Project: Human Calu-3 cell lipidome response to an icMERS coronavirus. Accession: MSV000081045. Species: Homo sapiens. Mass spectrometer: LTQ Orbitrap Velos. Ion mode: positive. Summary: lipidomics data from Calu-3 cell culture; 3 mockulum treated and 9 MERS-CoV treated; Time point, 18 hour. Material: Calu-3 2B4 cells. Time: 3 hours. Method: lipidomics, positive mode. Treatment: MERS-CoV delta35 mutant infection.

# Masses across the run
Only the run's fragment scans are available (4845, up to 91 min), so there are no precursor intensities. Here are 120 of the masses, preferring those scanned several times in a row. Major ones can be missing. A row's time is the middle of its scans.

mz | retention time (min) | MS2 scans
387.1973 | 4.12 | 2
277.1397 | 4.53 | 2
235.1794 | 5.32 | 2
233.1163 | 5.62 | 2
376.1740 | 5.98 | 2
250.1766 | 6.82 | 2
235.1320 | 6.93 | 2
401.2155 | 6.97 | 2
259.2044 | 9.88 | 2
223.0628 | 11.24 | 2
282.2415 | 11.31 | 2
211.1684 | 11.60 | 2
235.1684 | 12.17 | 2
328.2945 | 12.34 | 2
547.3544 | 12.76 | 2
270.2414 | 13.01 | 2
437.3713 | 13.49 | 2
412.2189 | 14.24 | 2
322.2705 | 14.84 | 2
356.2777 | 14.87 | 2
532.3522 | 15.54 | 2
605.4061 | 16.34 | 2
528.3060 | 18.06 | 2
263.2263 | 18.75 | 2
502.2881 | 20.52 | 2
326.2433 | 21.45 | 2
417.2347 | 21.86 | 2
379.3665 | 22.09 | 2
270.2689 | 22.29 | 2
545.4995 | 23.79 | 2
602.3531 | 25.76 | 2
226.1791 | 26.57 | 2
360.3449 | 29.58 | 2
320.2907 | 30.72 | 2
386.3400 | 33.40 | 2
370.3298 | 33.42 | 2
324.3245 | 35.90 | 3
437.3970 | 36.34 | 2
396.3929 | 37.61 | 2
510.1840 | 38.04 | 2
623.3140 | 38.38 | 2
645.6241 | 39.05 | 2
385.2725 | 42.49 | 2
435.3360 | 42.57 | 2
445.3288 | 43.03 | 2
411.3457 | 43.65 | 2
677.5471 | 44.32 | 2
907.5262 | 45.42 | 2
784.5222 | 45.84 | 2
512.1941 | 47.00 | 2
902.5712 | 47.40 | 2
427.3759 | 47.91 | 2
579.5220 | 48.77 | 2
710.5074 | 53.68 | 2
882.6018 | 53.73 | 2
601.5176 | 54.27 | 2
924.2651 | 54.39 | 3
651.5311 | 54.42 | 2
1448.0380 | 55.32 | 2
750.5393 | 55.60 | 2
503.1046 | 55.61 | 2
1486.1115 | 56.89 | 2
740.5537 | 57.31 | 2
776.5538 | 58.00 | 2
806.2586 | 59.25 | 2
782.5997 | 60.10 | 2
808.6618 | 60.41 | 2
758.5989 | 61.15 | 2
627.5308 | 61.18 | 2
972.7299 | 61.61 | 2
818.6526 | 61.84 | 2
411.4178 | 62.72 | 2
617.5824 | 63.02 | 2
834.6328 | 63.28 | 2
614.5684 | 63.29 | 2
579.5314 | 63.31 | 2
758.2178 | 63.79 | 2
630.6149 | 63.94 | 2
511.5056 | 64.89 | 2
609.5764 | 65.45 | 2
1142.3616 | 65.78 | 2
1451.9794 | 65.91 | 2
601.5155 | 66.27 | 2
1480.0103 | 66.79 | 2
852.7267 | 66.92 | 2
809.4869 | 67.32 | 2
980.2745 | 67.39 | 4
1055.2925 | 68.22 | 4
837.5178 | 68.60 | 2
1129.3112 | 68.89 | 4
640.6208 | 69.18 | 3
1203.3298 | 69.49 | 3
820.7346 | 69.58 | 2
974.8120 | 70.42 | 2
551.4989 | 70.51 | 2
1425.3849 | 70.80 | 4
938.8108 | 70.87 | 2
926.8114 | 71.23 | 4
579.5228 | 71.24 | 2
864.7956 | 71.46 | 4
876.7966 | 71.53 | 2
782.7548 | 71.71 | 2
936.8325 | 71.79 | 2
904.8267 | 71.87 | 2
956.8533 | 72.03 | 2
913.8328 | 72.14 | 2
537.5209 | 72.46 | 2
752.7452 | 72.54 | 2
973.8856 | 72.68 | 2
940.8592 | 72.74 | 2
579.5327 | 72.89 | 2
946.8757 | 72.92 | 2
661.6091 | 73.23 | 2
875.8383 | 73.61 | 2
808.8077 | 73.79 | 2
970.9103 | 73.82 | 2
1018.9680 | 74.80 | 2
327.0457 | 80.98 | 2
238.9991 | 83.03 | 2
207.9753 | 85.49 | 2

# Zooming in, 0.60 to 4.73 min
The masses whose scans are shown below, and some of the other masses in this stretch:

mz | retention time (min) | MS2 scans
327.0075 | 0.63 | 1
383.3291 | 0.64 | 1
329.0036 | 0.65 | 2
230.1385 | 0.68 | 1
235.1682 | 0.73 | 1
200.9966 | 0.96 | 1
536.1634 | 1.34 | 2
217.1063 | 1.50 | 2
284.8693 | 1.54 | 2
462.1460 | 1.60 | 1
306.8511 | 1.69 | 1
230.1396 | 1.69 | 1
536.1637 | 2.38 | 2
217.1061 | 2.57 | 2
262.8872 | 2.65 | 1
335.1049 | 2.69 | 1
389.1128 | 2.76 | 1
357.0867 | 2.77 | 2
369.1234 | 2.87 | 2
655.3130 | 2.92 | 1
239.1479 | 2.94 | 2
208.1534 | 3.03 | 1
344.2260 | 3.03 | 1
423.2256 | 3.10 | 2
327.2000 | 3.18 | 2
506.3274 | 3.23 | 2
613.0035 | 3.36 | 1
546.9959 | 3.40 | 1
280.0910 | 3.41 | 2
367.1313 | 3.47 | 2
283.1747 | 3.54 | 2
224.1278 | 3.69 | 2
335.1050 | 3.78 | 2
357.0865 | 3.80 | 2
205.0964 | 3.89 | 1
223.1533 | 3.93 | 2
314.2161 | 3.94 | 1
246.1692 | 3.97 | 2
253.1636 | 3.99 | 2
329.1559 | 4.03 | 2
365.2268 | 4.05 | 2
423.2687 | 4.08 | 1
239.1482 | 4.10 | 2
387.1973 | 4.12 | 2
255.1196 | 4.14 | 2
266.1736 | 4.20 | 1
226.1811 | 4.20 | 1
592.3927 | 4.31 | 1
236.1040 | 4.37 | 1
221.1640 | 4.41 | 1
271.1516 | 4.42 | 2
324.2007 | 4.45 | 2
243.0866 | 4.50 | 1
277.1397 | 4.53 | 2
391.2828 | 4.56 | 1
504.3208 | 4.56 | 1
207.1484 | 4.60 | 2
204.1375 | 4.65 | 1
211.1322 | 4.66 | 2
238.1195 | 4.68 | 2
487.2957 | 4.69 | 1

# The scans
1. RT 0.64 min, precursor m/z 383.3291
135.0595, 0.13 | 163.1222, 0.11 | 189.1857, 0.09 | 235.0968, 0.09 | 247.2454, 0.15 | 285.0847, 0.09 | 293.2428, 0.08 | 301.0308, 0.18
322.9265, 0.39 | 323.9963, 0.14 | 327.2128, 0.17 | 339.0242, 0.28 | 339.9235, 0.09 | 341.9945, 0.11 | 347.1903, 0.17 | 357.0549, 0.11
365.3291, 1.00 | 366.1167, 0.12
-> Fragments with one fitting formula: 163.1222 C10H15N2+. No formula scored well. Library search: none.

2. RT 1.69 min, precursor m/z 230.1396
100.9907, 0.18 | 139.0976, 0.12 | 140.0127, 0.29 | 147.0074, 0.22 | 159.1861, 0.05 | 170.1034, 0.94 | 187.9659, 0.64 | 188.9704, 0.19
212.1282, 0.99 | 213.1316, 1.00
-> No formula scored well. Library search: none.

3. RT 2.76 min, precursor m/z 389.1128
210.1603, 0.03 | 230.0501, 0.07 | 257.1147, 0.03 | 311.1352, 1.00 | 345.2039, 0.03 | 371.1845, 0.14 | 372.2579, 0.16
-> Tentatively COC(=O)C(NC(=O)Cc1ccccc1)C1NC(C(=O)O)C(C)(C)S1 (C17H22N2O5S, [M+Na]+). Another ion of the same compound would help confirm this.
Peak assignments: 311.1352 = C16H20N2NaO3+

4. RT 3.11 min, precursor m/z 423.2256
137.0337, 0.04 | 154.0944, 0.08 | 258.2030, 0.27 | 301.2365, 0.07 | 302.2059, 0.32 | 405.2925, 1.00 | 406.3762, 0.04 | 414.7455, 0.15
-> The ion is C25H31N2O4+. A better scan would help confirm this. Some main peaks are unassigned, so the spectrum may be mixed.

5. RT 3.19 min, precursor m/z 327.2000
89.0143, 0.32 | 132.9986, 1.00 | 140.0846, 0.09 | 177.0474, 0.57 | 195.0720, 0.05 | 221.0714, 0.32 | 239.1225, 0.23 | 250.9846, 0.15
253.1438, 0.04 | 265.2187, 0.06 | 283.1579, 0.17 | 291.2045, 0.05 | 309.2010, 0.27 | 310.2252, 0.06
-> The ion is C14H31O8+. A better scan would help confirm this. Some main peaks are unassigned, so the spectrum may be mixed.

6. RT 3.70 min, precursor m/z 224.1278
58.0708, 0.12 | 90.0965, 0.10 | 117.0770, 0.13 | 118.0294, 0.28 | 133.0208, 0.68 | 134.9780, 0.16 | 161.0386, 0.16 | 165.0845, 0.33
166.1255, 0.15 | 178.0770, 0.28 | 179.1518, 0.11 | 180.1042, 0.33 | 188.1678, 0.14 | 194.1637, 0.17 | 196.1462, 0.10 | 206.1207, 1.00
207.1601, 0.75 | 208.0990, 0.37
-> Best ion formula, uncertain: C12H18NO3+. A better scan would help confirm this. Some main peaks are unassigned, so the spectrum may be mixed.

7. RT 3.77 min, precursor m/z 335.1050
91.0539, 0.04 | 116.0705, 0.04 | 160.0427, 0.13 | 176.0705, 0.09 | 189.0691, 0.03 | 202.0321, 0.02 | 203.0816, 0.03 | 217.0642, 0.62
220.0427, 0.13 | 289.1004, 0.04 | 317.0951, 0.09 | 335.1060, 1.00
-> Level 2: Penicillin G | C16H18N2O4S | [M+H]+ | O=C1C(N=C(O)Cc2ccccc2)C2SC(C)(C)C(C(=O)O)N12.
Peak assignments: 335.1060 = C16H19N2O4S+ (precursor); 317.0951 = C16H17N2O3S+; 289.1004 = C15H17N2O2S+; 220.0427 = C11H10NO2S+; 217.0642 = C8H13N2O3S+; 203.0816 = C11H11N2O2+; 176.0705 = C10H10NO2+; 160.0427 = C6H10NO2S+; 116.0705 = C5H10NO2+; 91.0539 = C7H7+ benzyl/tropylium

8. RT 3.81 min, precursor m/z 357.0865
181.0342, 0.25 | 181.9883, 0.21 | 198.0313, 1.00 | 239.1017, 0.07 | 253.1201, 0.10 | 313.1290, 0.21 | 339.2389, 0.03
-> Appears at about the same time as scan 7, and the two masses fit one molecule, C16H18N2O4S, as [M+H]+ there and [M+Na]+ here. Likely Penicillin G, CC1(C)SC2C(NC(=O)Cc3ccccc3)C(=O)N2C1C(=O)O or a close isomer (C16H18N2O4S, [M+Na]+). Class: Peptidomimetics. A better scan would help confirm this.
Peak assignments: 253.1201 = C15H18NaO2+; 239.1017 = C11H15N2O4+; 181.9883 = C5H5NNaO3S+

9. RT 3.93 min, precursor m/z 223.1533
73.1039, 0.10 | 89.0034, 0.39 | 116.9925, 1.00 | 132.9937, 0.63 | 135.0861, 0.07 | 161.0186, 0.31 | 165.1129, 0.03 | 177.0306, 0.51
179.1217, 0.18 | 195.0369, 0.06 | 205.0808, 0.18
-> The ion is C10H23O5+. A better scan would help confirm this. Some main peaks are unassigned, so the spectrum may be mixed.

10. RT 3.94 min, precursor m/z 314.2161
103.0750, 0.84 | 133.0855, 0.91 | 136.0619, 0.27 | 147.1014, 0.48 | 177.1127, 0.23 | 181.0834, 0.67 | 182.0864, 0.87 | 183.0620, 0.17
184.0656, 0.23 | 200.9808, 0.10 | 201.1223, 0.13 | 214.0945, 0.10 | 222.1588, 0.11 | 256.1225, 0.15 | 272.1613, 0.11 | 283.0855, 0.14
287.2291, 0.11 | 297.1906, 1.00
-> Best ion formula, uncertain: C13H32NO7+. A better scan would help confirm this.

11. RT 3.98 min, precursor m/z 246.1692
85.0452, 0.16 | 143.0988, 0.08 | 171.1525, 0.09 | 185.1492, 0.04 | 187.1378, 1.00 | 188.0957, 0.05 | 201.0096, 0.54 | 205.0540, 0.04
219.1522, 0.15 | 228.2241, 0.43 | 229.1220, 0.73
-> Best ion formula, uncertain: C12H24NO4+. A better scan would help confirm this. Some main peaks are unassigned, so the spectrum may be mixed.

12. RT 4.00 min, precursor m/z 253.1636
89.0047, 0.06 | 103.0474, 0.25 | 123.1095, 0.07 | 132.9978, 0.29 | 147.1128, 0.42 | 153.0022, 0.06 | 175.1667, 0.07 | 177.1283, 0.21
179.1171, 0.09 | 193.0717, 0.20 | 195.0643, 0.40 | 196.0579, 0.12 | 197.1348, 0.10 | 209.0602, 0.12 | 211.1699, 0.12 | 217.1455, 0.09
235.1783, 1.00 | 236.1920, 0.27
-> The ion is C11H25O6+. A better scan would help confirm this. Some main peaks are unassigned, so the spectrum may be mixed.

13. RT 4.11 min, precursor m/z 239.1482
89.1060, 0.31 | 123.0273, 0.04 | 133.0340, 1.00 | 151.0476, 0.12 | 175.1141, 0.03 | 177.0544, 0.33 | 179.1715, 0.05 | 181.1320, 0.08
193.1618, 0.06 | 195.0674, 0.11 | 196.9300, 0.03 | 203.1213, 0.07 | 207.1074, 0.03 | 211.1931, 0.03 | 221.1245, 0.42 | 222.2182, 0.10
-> Best ion formula, uncertain: C10H23O6+. A better scan would help confirm this. Some main peaks are unassigned, so the spectrum may be mixed.

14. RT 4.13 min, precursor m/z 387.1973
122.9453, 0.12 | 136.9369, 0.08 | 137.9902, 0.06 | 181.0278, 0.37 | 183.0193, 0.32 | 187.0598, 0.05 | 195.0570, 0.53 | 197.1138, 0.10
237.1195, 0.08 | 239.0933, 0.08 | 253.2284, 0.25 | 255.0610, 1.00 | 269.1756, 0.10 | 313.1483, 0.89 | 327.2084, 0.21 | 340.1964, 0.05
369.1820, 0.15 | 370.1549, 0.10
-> Best ion formula, uncertain: C17H32NaO8+. A better scan would help confirm this. Some main peaks are unassigned, so the spectrum may be mixed.

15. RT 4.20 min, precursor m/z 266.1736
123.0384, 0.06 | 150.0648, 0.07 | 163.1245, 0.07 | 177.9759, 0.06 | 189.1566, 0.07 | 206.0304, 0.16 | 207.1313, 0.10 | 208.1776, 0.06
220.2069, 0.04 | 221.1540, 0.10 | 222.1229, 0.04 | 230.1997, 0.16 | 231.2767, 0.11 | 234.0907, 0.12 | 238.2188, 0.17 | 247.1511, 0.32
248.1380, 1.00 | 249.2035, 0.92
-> Best ion formula, uncertain: C15H24NO3+. Some main peaks are unassigned, so the spectrum may be mixed.

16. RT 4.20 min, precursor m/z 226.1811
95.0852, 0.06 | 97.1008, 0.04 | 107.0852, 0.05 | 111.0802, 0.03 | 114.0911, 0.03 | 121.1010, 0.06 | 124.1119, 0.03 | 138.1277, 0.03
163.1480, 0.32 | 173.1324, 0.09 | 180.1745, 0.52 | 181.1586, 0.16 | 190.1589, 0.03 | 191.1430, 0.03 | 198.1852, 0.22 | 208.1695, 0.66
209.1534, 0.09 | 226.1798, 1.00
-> Fragments with one fitting formula: 163.1480 C12H19+, 124.1119 C8H14N+, 121.1010 C9H13+, 107.0852 C8H11+, 97.1008 C7H13+, 95.0852 C7H11+. No formula scored well. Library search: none.

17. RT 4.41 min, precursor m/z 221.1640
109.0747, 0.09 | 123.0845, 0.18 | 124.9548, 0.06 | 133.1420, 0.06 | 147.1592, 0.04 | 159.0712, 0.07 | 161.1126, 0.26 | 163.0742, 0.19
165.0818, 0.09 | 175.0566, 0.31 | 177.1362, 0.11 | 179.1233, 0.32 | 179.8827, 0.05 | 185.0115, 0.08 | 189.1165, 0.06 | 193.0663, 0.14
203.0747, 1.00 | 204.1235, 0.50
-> Best ion formula, uncertain: C13H21N2O+. A better scan would help confirm this. Some main peaks are unassigned, so the spectrum may be mixed.

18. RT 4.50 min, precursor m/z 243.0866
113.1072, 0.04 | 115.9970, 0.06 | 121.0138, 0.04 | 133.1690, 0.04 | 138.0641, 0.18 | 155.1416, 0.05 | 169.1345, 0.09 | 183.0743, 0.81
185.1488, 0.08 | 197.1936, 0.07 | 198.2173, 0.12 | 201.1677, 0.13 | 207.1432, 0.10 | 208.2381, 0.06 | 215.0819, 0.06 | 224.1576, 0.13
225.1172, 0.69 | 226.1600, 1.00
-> The ion is C12H11N4O2+. A better scan would help confirm this. Some main peaks are unassigned, so the spectrum may be mixed.

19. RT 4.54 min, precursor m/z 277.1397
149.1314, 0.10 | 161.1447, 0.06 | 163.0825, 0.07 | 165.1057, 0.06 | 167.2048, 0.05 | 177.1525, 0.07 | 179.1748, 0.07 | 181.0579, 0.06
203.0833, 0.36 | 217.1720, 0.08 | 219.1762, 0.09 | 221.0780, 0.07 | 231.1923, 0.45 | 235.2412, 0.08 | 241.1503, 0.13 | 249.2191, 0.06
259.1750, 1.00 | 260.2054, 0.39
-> Best ion formula, uncertain: C14H22NaO4+. A better scan would help confirm this. Some main peaks are unassigned, so the spectrum may be mixed.

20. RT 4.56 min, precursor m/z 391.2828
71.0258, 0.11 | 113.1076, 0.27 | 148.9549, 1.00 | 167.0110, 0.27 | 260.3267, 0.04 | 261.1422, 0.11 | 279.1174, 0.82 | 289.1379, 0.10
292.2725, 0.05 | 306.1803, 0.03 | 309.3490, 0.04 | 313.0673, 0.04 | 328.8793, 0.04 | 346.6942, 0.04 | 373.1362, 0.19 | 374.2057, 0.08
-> Best ion formula, uncertain: C24H39O4+. A better scan would help confirm this. Some main peaks are unassigned, so the spectrum may be mixed.

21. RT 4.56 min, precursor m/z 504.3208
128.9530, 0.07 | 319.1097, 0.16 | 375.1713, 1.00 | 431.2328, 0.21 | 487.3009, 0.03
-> Ion C29H47NO4P+, likely [M+NH4]+ of C29H43O4P; structure open.
Ranked candidates for C29H43O4P [M+NH4]+: CC(C)(C)c1cc2c(c(C(C)(C)C)c1)OP(=O)(O)Oc1c(cc(C(C)(C)C)cc1C(C)(C)C)C2 (36%); not listed (64%)
Peak assignments: 431.2328 = C25H36O4P+; 375.1713 = C21H28O4P+; 319.1097 = C17H20O4P+

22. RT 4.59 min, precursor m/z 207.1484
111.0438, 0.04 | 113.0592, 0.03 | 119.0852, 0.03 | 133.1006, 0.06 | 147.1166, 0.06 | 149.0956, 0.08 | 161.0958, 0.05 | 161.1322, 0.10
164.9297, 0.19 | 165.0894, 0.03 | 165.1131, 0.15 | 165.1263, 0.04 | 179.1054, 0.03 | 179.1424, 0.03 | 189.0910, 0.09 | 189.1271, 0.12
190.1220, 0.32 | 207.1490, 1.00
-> Best ion formula, uncertain: C12H19N2O+.

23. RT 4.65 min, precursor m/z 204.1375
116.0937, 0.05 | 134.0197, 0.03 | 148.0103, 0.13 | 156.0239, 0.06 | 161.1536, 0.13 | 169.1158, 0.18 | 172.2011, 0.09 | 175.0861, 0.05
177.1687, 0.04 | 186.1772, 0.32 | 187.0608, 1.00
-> Best ion formula, uncertain: C13H18NO+. A better scan would help confirm this. Some main peaks are unassigned, so the spectrum may be mixed.

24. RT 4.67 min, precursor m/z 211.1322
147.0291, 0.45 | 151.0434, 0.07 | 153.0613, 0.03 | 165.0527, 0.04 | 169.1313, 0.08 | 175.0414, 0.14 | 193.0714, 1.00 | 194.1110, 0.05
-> The ion is C12H19O3+. A better scan would help confirm this. Some main peaks are unassigned, so the spectrum may be mixed.

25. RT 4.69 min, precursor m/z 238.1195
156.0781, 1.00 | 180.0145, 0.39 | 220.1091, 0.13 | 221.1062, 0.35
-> Best ion formula, uncertain: C11H21KNO2+. Another ion of the same compound would help confirm this.
Peak assignments: 220.1091 = C11H19KNO+; 156.0781 = C6H15KNO+

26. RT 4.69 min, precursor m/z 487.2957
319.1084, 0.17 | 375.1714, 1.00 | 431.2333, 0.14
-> Tentatively CC(C)(C)c1cc2c(c(C(C)(C)C)c1)OP(=O)(O)Oc1c(cc(C(C)(C)C)cc1C(C)(C)C)C2 (C29H43O4P, [M+H]+). Class: Organic phosphoric acids and derivatives.
Ranked candidates for C29H43O4P [M+H]+: CC(C)(C)c1cc2c(c(C(C)(C)C)c1)OP(=O)(O)Oc1c(cc(C(C)(C)C)cc1C(C)(C)C)C2 (52%); CC(C)(C)c1ccc2c(C(C)(C)C)c1Cc1c(C(C)(C)C)ccc(c1C(C)(C)C)OP(=O)(O)O2 (4%); COP1(=O)Oc2c(cc(C(C)(C)C)cc2C(C)(C)C)-c2cc(C(C)(C)C)cc(C(C)(C)C)c2O1 (4%); CC(C)(C)c1cc2c(c(C(C)(C)C)c1)Cc1c(cc(C(C)(C)C)cc1C(C)(C)C)OP(=O)(O)O2 (4%); not listed (36%)
Peak assignments: 431.2333 = C25H36O4P+; 375.1714 = C21H28O4P+; 319.1084 = C17H20O4P+

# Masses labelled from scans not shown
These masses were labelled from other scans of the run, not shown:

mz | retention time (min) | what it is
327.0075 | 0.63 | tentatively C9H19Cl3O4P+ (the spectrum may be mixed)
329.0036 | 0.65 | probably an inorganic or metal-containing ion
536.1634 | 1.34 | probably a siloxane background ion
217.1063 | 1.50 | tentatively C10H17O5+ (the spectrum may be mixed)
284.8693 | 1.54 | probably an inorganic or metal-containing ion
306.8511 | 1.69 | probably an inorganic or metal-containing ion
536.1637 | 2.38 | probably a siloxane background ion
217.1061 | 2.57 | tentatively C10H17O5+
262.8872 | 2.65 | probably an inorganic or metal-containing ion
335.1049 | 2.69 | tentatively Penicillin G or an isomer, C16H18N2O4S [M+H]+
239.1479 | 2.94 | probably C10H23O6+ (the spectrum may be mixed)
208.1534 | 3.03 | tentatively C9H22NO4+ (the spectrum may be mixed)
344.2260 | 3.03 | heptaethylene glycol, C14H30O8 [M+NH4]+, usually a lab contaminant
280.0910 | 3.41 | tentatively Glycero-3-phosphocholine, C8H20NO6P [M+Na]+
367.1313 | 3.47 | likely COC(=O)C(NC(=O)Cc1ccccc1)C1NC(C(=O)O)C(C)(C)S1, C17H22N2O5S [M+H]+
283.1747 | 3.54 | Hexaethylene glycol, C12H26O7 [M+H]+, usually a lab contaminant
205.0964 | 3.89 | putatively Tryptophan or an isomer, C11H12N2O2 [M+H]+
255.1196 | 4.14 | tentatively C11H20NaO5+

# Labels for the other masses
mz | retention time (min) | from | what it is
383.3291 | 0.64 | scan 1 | unknown
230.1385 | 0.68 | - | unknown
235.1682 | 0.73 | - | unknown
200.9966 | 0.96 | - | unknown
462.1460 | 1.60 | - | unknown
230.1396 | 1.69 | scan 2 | unknown
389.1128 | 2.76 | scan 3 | tentatively COC(=O)C(NC(=O)Cc1ccccc1)C1NC(C(=O)O)C(C)(C)S1, C17H22N2O5S [M+Na]+
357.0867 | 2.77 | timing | probably [M+Na]+ of the molecule that gives 335.1049 (tentatively Penicillin G or an isomer)
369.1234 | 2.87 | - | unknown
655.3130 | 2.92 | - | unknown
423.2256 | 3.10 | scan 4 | probably C25H31N2O4+ (the spectrum may be mixed)
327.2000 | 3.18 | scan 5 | probably C14H31O8+ (the spectrum may be mixed)
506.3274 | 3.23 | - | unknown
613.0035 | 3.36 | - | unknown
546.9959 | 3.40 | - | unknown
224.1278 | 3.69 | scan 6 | tentatively C12H18NO3+ (the spectrum may be mixed)
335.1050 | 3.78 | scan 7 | putatively Penicillin G, C16H18N2O4S [M+H]+
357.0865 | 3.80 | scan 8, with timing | probably [M+Na]+ of the molecule that gives 335.1050 (putatively Penicillin G)
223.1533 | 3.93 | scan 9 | probably C10H23O5+ (the spectrum may be mixed)
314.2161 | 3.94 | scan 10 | tentatively C13H32NO7+
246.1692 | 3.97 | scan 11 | tentatively C12H24NO4+ (the spectrum may be mixed)
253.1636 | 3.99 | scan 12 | probably C11H25O6+ (the spectrum may be mixed)
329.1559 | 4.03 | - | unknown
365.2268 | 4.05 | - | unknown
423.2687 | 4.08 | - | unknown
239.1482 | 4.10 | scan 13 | tentatively C10H23O6+ (the spectrum may be mixed)
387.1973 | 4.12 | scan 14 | tentatively C17H32NaO8+ (the spectrum may be mixed)
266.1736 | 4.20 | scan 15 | tentatively C15H24NO3+ (the spectrum may be mixed)
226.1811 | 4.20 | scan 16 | unknown
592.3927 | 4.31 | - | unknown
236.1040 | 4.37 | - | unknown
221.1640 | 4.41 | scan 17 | tentatively C13H21N2O+ (the spectrum may be mixed)
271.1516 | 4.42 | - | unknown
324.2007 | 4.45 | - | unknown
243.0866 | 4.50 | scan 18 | probably C12H11N4O2+ (the spectrum may be mixed)
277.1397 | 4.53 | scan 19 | tentatively C14H22NaO4+ (the spectrum may be mixed)
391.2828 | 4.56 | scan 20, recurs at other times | tentatively C24H39O4+ (the spectrum may be mixed) (perhaps background, or a peak's tail)
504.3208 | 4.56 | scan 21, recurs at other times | probably C29H43O4P [M+NH4]+ (perhaps background, or a peak's tail)
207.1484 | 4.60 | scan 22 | tentatively C12H19N2O+
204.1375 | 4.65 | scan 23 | tentatively C13H18NO+ (the spectrum may be mixed)
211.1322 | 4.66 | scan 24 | probably C12H19O3+ (the spectrum may be mixed)
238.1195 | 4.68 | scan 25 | tentatively C11H21KNO2+
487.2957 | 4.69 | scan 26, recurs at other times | tentatively CC(C)(C)c1cc2c(c(C(C)(C)C)c1)OP(=O)(O)Oc1c(cc(C(C)(C)C)cc1C(C)(C)C)C2, C29H43O4P [M+H]+, usually a lab contaminant (perhaps background, or a peak's tail)

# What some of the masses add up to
- At 2.69 min, 2 masses probably come from one molecule, tentatively Penicillin G or an isomer (C16H18N2O4S): 335.1049 [M+H]+ and 357.0867 [M+Na]+.
- At 3.78 min, 2 masses probably come from one molecule, putatively Penicillin G (C16H18N2O4S): 335.1050 [M+H]+ and 357.0865 [M+Na]+.